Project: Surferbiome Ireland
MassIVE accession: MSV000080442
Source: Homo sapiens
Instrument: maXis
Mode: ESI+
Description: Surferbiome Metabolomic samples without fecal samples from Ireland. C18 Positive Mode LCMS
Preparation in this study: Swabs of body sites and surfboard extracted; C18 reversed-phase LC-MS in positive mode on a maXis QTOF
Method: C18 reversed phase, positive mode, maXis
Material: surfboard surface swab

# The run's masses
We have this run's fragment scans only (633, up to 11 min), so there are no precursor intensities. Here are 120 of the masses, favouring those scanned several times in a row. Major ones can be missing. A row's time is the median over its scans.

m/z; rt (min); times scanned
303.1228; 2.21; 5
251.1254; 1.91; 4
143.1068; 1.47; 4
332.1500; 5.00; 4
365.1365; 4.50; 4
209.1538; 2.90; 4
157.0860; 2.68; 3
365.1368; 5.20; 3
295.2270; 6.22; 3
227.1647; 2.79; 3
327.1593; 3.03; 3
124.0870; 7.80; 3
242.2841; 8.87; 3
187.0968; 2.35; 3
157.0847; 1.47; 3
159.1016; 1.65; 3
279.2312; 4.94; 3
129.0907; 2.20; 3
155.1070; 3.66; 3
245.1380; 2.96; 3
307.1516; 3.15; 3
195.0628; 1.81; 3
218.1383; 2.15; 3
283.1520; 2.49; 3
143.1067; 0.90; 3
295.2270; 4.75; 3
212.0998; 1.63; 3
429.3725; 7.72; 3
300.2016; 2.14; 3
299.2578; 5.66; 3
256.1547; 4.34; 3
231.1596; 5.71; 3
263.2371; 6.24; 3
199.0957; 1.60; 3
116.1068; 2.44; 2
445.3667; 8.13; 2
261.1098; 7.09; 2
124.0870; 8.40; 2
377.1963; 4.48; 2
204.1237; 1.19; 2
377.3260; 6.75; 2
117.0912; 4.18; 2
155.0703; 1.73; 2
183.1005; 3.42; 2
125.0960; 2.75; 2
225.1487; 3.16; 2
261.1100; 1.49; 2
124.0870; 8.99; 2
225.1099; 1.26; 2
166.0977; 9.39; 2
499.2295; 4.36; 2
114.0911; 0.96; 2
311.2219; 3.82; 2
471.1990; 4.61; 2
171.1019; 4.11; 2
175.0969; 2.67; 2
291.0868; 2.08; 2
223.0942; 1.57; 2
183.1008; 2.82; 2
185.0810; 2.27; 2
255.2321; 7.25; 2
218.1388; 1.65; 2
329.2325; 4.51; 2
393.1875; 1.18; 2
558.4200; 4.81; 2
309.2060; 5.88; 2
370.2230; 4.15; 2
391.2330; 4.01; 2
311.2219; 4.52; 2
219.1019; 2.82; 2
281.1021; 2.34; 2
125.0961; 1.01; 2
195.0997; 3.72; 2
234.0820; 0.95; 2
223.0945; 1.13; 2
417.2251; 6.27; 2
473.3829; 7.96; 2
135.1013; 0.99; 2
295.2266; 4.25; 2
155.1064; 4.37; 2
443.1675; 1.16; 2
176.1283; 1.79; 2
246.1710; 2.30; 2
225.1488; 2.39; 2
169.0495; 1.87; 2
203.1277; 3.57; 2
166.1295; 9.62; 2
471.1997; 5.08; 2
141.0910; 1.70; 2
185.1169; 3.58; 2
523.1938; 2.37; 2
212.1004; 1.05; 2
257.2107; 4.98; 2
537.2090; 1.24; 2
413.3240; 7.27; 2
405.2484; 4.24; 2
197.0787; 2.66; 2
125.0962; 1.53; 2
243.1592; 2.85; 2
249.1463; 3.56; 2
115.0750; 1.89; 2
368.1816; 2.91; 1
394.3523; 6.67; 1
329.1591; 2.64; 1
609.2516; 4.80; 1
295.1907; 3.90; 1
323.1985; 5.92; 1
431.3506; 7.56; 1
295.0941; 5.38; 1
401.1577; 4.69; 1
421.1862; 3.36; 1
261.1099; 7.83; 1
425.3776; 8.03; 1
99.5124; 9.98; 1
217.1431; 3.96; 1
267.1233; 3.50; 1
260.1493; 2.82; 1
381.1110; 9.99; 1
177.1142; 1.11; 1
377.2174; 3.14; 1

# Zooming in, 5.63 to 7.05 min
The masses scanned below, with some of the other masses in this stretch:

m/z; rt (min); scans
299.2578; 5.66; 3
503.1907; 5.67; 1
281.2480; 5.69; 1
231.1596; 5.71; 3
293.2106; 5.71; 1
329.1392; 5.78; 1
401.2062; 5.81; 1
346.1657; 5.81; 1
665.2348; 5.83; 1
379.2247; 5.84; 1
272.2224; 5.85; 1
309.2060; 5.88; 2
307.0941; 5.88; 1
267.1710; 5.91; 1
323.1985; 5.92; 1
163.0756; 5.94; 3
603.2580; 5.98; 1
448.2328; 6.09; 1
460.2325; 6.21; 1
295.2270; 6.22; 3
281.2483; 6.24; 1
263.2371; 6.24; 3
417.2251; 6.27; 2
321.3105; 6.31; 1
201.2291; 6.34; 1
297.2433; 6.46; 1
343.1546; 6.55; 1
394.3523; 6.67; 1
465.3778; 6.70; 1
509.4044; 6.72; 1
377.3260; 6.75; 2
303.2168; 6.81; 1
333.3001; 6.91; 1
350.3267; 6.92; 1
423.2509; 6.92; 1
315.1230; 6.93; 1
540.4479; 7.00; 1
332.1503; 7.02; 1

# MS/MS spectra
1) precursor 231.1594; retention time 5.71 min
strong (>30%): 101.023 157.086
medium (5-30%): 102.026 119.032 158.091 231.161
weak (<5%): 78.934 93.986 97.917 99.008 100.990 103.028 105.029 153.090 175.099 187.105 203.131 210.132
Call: [M+H]+ of C12H22O4; a weak lead is Dibutyl succinate, CCCCOC(=O)CCC(=O)OCCCC or something close to it. Estimated probability 0.52. Likely class: Fatty Acyls. This scan alone may not settle the call.
Peak assignments:
- 99.008 C4H3O3+
- 101.023 C4H5O3+
- 157.086 C8H13O3+ (C4H10O lost)
- 231.161 precursor
Ranked candidates for C12H22O4 [M+H]+:
- Dibutyl succinate, CCCCOC(=O)CCC(=O)OCCCC 0.31
- 4-octoxy-4-oxobutanoic acid, CCCCCCCCOC(=O)CCC(=O)O 0.03
- other 0.66

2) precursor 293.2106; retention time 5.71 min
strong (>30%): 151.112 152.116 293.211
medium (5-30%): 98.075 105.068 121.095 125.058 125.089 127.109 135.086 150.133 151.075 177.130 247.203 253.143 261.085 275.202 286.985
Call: Ion formula probably C18H29O3+. Some main peaks are unassigned, so the spectrum may be mixed.

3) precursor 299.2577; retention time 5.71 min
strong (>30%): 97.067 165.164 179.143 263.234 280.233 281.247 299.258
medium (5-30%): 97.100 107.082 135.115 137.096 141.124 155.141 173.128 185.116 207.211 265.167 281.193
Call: Ion formula probably C18H35O3+. Some main peaks are unassigned, so the spectrum may be mixed.

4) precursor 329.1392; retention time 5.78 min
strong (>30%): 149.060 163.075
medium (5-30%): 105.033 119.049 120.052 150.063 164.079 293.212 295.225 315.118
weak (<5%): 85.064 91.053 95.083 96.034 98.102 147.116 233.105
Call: Tentatively 2-(2-benzoyloxyethoxy)ethyl 4-methylbenzoate, Cc1ccc(C(=O)OCCOCCOC(=O)c2ccccc2)cc1 (C19H20O5, [M+H]+). Estimated probability 0.59.
Peak assignments:
- 105.033 C7H5O+
- 119.049 C8H7O+
- 149.060 C9H9O2+
- 163.075 C10H11O2+
Ranked candidates for C19H20O5 [M+H]+:
- 2-(2-benzoyloxyethoxy)ethyl 4-methylbenzoate, Cc1ccc(C(=O)OCCOCCOC(=O)c2ccccc2)cc1 0.59
- other 0.41

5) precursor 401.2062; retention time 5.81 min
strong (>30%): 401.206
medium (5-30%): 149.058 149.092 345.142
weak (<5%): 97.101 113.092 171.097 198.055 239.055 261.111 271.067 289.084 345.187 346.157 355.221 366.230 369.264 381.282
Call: Neutral losses: C4H8 to 345.142. Small ions: 97.101 C7H13+.

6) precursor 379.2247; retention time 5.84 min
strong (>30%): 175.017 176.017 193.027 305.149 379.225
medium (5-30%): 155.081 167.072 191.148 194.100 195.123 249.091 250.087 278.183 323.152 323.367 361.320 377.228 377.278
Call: Ion formula probably C23H32NaO3+. Some main peaks are unassigned, so the spectrum may be mixed.

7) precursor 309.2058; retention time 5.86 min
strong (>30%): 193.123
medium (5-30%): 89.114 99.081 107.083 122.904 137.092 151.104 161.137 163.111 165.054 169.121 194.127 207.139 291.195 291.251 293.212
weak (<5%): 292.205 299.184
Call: Tentatively the lipid FA 18:4;O2 (C18H28O4, [M+H]+). Estimated probability 0.63.
Peak assignments:
- 99.081 C6H11O+
- 163.111 C11H15O+
- 165.054 C9H9O3+
- 169.121 C10H17O2+
- 193.123 C12H17O2+
- 207.139 C13H19O2+
- 291.195 C18H27O3+ (H2O lost)

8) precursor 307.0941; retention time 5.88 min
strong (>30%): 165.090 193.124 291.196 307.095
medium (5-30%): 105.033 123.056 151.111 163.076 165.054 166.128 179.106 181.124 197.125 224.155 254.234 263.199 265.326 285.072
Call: Ion formula probably C17H16NaO4+. Another ion of the same compound would help confirm this.

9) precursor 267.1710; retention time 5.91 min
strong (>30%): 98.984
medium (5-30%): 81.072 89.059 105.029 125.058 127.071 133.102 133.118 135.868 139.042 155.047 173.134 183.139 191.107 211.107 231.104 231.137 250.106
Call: Ion formula probably C12H28O4P+. This scan alone may not settle the call. Some main peaks are unassigned, so the spectrum may be mixed.

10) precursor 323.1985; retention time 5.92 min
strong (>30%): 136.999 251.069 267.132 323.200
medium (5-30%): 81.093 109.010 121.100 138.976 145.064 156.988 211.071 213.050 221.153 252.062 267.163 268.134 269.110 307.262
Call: Ion formula probably C15H32O5P+. This scan alone may not settle the call. Some main peaks are unassigned, so the spectrum may be mixed.

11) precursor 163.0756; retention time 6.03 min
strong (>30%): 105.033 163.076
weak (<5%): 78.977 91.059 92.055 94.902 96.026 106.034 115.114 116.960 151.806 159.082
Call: Composition C10H11O2+; not identified further. This scan alone may not settle the call. Estimated probability 0.98.
Peak assignments:
- 105.033 C7H5O+ (C3H6O lost)
- 163.076 precursor
Ranked candidates:
- Allyl benzoate, C=CCOC(=O)c1ccccc1 as [M+H]+ 0.34
- Benzoylacetone, CC(=O)CC(=O)c1ccccc1 as [M+H]+ 0.10
- 3-hydroxypropyl benzoate, O=C(OCCCO)c1ccccc1 as [M+H-H2O]+ 0.05
- other 0.51

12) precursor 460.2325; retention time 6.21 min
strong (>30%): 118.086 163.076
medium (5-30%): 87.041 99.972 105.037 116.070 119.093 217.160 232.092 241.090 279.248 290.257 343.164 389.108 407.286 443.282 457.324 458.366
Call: Small ions: 118.086 C5H12NO2+, 116.070 C5H10NO2+.

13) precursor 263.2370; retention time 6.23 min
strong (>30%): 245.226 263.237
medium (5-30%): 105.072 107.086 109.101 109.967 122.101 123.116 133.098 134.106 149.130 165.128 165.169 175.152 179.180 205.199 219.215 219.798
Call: Composition C18H31O+; not identified further.

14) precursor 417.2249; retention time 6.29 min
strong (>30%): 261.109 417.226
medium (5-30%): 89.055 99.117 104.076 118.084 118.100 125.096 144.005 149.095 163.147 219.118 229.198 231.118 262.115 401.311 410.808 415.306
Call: Ion formula probably C22H34NaO6+.

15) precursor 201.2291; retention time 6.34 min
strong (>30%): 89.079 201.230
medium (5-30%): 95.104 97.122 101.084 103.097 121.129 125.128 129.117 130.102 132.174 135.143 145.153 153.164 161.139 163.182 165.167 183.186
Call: No confident match or formula.

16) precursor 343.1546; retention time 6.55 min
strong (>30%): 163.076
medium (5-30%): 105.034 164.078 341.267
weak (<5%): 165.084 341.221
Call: [M+H]+ of C20H22O5; a weak lead is Di(propylene glycol) dibenzoate, CC(COCC(C)OC(=O)c1ccccc1)OC(=O)c1ccccc1 or something close to it. This scan alone may not settle the call. Estimated probability 0.69.
Peak assignments:
- 105.034 C7H5O+
- 163.076 C10H11O2+
Ranked candidates for C20H22O5 [M+H]+:
- Di(propylene glycol) dibenzoate, CC(COCC(C)OC(=O)c1ccccc1)OC(=O)c1ccccc1 0.39
- 3-(3-benzoyloxypropoxy)propyl benzoate, O=C(OCCCOCCCOC(=O)c1ccccc1)c1ccccc1 0.07
- 2-(2-benzoyloxypropoxy)propyl benzoate, CC(COC(=O)c1ccccc1)OCC(C)OC(=O)c1ccccc1 0.07
- other 0.47

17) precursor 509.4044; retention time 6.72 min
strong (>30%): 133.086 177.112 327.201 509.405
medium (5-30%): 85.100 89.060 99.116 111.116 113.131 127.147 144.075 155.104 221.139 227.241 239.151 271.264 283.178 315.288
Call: C27H57O8+; most likely C27H56O8 as [M+H]+. No structure assigned. Estimated probability 0.86.
Peak assignments:
- 85.100 C6H13+
- 99.116 C7H15+
- 111.116 C8H15+
- 127.147 C9H19+
- 271.264 C17H35O2+
- 315.288 C19H39O3+
- 327.201 C14H31O8+
- 509.405 precursor
Ranked candidates for C27H56O8 [M+H]+:
- CCCCCCCCCCCCCOCCOCCOCCOCCOCCOCCOCCO 0.27
- CC(C)CCCCCCCCCCOCCOCCOCCOCCOCCOCCOCCO 0.11
- other 0.62

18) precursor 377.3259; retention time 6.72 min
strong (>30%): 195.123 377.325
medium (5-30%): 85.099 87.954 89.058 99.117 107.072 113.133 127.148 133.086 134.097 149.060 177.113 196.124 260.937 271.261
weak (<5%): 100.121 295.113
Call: C21H45O5+; most likely C21H44O5 as [M+H]+. No structure assigned. Estimated probability 0.79.
Peak assignments:
- 99.117 C7H15+
- 113.133 C8H17+
- 127.148 C9H19+
- 195.123 C8H19O5+
- 377.325 precursor
Ranked candidates for C21H44O5 [M+H]+:
- 2-[2-[2-(2-tridecoxyethoxy)ethoxy]ethoxy]ethanol, CCCCCCCCCCCCCOCCOCCOCCOCCO 0.38
- 1-[2-[2-[2-(2-hexoxyethoxy)ethoxy]ethoxy]ethoxy]heptane, CCCCCCCOCCOCCOCCOCCOCCCCCC 0.06
- 1-[2-[2-[2-(2-pentoxyethoxy)ethoxy]ethoxy]ethoxy]octane, CCCCCCCCOCCOCCOCCOCCOCCCCC 0.06
- 2-[2-[2-(2-tridecan-5-yloxyethoxy)ethoxy]ethoxy]ethanol, CCCCCCCCC(CCCC)OCCOCCOCCOCCO 0.06
- 2-[2-[2-[2-(11-methyldodecoxy)ethoxy]ethoxy]ethoxy]ethanol, CC(C)CCCCCCCCCCOCCOCCOCCOCCO 0.05
- other 0.39

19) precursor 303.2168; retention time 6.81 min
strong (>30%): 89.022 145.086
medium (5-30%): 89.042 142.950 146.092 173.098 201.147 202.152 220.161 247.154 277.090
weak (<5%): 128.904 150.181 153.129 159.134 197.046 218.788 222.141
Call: Ion formula probably C16H31O5+. This scan alone may not settle the call. Estimated probability 0.80.
Peak assignments:
- 145.086 C7H13O3+
- 247.154 C12H23O5+ (C4H8 lost)

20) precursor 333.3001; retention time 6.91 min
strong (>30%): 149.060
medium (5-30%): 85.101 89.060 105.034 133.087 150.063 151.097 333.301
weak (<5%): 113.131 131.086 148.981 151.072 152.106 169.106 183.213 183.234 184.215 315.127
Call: C19H41O4+; most likely C19H40O4 as [M+H]+. No structure assigned.

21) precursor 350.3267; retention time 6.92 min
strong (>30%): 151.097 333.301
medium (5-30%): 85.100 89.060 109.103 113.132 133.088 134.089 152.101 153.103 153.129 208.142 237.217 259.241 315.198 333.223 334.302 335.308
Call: Comes out with scan 20, and together they fit one molecule, C19H40O4, as [M+H]+ there and [M+NH4]+ here. That would make the ion C19H44NO4+.
Peak assignments:
- 85.100 C6H13+
- 113.132 C8H17+
- 151.097 C6H15O4+
- 333.301 C19H41O4+ (NH3 lost)
Ranked candidates for C19H40O4 [M+NH4]+:
- 2-[2-(2-tridecoxyethoxy)ethoxy]ethanol, CCCCCCCCCCCCCOCCOCCOCCO 0.32
- other 0.68

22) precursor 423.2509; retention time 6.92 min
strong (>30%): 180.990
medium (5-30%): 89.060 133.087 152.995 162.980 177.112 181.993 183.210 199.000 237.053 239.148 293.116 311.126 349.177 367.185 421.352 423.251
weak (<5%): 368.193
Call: [M+H]+ of C20H39O7P, probably dibutyl 2-dibutoxyphosphorylbutanedioate, CCCCOC(=O)CC(C(=O)OCCCC)P(=O)(OCCCC)OCCCC. Estimated probability 0.73.
Peak assignments:
- 89.060 C4H9O2+
- 133.087 C6H13O3+
- 152.995 C3H6O5P+
- 162.980 C4H4O5P+
- 177.112 C8H17O4+
- 180.990 C4H6O6P+
- 199.000 C4H8O7P+
- 237.053 C8H14O6P+
- 293.116 C12H22O6P+
- 311.126 C12H24O7P+
- 349.177 C16H30O6P+ (C4H10O lost)
- 423.251 precursor
Ranked candidates for C20H39O7P [M+H]+:
- dibutyl 2-dibutoxyphosphorylbutanedioate, CCCCOC(=O)CC(C(=O)OCCCC)P(=O)(OCCCC)OCCCC 0.73
- other 0.27

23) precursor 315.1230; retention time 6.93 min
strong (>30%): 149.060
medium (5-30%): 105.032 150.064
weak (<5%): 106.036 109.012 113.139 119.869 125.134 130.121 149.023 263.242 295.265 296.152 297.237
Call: C18H19O5+; most likely C18H18O5 as [M+H]+. No structure assigned. This scan alone may not settle the call. Estimated probability 0.82.
Peak assignments:
- 149.060 C9H9O2+
Ranked candidates for C18H18O5 [M+H]+:
- Diethylene glycol dibenzoate, O=C(OCCOCCOC(=O)c1ccccc1)c1ccccc1 0.28
- other 0.72

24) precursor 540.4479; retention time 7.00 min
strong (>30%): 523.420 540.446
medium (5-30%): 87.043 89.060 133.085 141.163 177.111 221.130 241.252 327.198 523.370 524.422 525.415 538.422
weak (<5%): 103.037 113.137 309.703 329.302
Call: C28H62NO8+; most likely C28H58O8 as [M+NH4]+. No structure assigned. Estimated probability 0.74.
Peak assignments:
- 241.252 C16H33O+
- 523.420 C28H59O8+ (NH3 lost)
- 540.446 precursor
Ranked candidates for C28H58O8 [M+NH4]+:
- CCCCCCCCCCCCCCOCCOCCOCCOCCOCCOCCOCCO 0.38
- other 0.62

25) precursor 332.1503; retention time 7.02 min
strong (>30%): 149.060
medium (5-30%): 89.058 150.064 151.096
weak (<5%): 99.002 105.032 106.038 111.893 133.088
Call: Tentatively Diethylene glycol dibenzoate, O=C(OCCOCCOC(=O)c1ccccc1)c1ccccc1 (C18H18O5, [M+NH4]+). This scan alone may not settle the call. Estimated probability 0.63.
Peak assignments:
- 149.060 C9H9O2+
- 151.096 C6H15O4+
Ranked candidates for C18H18O5 [M+NH4]+:
- Diethylene glycol dibenzoate, O=C(OCCOCCOC(=O)c1ccccc1)c1ccccc1 0.63
- other 0.37

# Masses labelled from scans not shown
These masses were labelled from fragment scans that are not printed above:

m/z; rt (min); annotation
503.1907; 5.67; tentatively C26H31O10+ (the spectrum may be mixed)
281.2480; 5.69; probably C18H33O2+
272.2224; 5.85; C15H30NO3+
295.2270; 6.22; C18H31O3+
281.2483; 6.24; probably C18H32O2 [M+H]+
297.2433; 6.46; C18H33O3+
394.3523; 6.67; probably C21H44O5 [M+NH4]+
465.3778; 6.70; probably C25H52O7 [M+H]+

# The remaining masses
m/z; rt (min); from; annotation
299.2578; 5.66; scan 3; tentatively C18H35O3+ (the spectrum may be mixed)
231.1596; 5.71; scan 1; tentatively Dibutyl succinate or an isomer, C12H22O4 [M+H]+, usually a lab contaminant
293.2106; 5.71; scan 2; tentatively C18H29O3+ (the spectrum may be mixed)
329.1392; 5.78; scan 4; tentatively 2-(2-benzoyloxyethoxy)ethyl 4-methylbenzoate, C19H20O5 [M+H]+, usually a lab contaminant
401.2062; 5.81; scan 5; unknown
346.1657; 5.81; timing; probably [M+NH4]+ of the molecule that gives 329.1392 (tentatively 2-(2-benzoyloxyethoxy)ethyl 4-methylbenzoate), usually a lab contaminant
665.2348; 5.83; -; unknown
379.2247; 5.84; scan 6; tentatively C23H32NaO3+ (the spectrum may be mixed)
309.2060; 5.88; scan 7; tentatively FA 18:4;O2, C18H28O4 [M+H]+
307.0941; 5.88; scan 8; tentatively C17H16NaO4+
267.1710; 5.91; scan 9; tentatively C12H28O4P+ (the spectrum may be mixed)
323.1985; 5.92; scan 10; tentatively C15H32O5P+ (the spectrum may be mixed)
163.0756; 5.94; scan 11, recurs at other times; probably C10H11O2+ (perhaps background, or a peak's tail)
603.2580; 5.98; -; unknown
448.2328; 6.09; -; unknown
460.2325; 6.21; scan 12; unknown
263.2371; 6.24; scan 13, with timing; probably [M+H-H2O]+ of the molecule that gives 281.2483 (C18H32O2)
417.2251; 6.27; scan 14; tentatively C22H34NaO6+
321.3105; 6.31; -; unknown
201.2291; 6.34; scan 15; unknown
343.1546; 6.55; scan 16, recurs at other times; tentatively Di(propylene glycol) dibenzoate or an isomer, C20H22O5 [M+H]+, usually a lab contaminant (perhaps background, or a peak's tail)
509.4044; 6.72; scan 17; probably C27H56O8 [M+H]+
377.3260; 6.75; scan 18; probably C21H44O5 [M+H]+
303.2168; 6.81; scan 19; tentatively C16H31O5+
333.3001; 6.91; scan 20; probably C19H40O4 [M+H]+
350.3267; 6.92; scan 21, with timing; probably [M+NH4]+ of the molecule that gives 333.3001 (C19H40O4)
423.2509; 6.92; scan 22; likely dibutyl 2-dibutoxyphosphorylbutanedioate, C20H39O7P [M+H]+, usually a lab contaminant
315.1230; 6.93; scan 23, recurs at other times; probably C18H18O5 [M+H]+ (perhaps background, or a peak's tail)
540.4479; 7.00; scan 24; probably C28H58O8 [M+NH4]+
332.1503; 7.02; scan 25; tentatively Diethylene glycol dibenzoate, C18H18O5 [M+NH4]+, usually a lab contaminant

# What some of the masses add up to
- At 5.78 min, 2 masses probably come from one molecule, tentatively 2-(2-benzoyloxyethoxy)ethyl 4-methylbenzoate (C19H20O5), usually a lab contaminant: 329.1392 [M+H]+ and 346.1657 [M+NH4]+.
- At 6.24 min, 2 masses probably come from one molecule, C18H32O2: 281.2483 [M+H]+ and 263.2371 [M+H-H2O]+.
- At 6.91 min, 2 masses probably come from one molecule, C19H40O4: 333.3001 [M+H]+ and 350.3267 [M+NH4]+.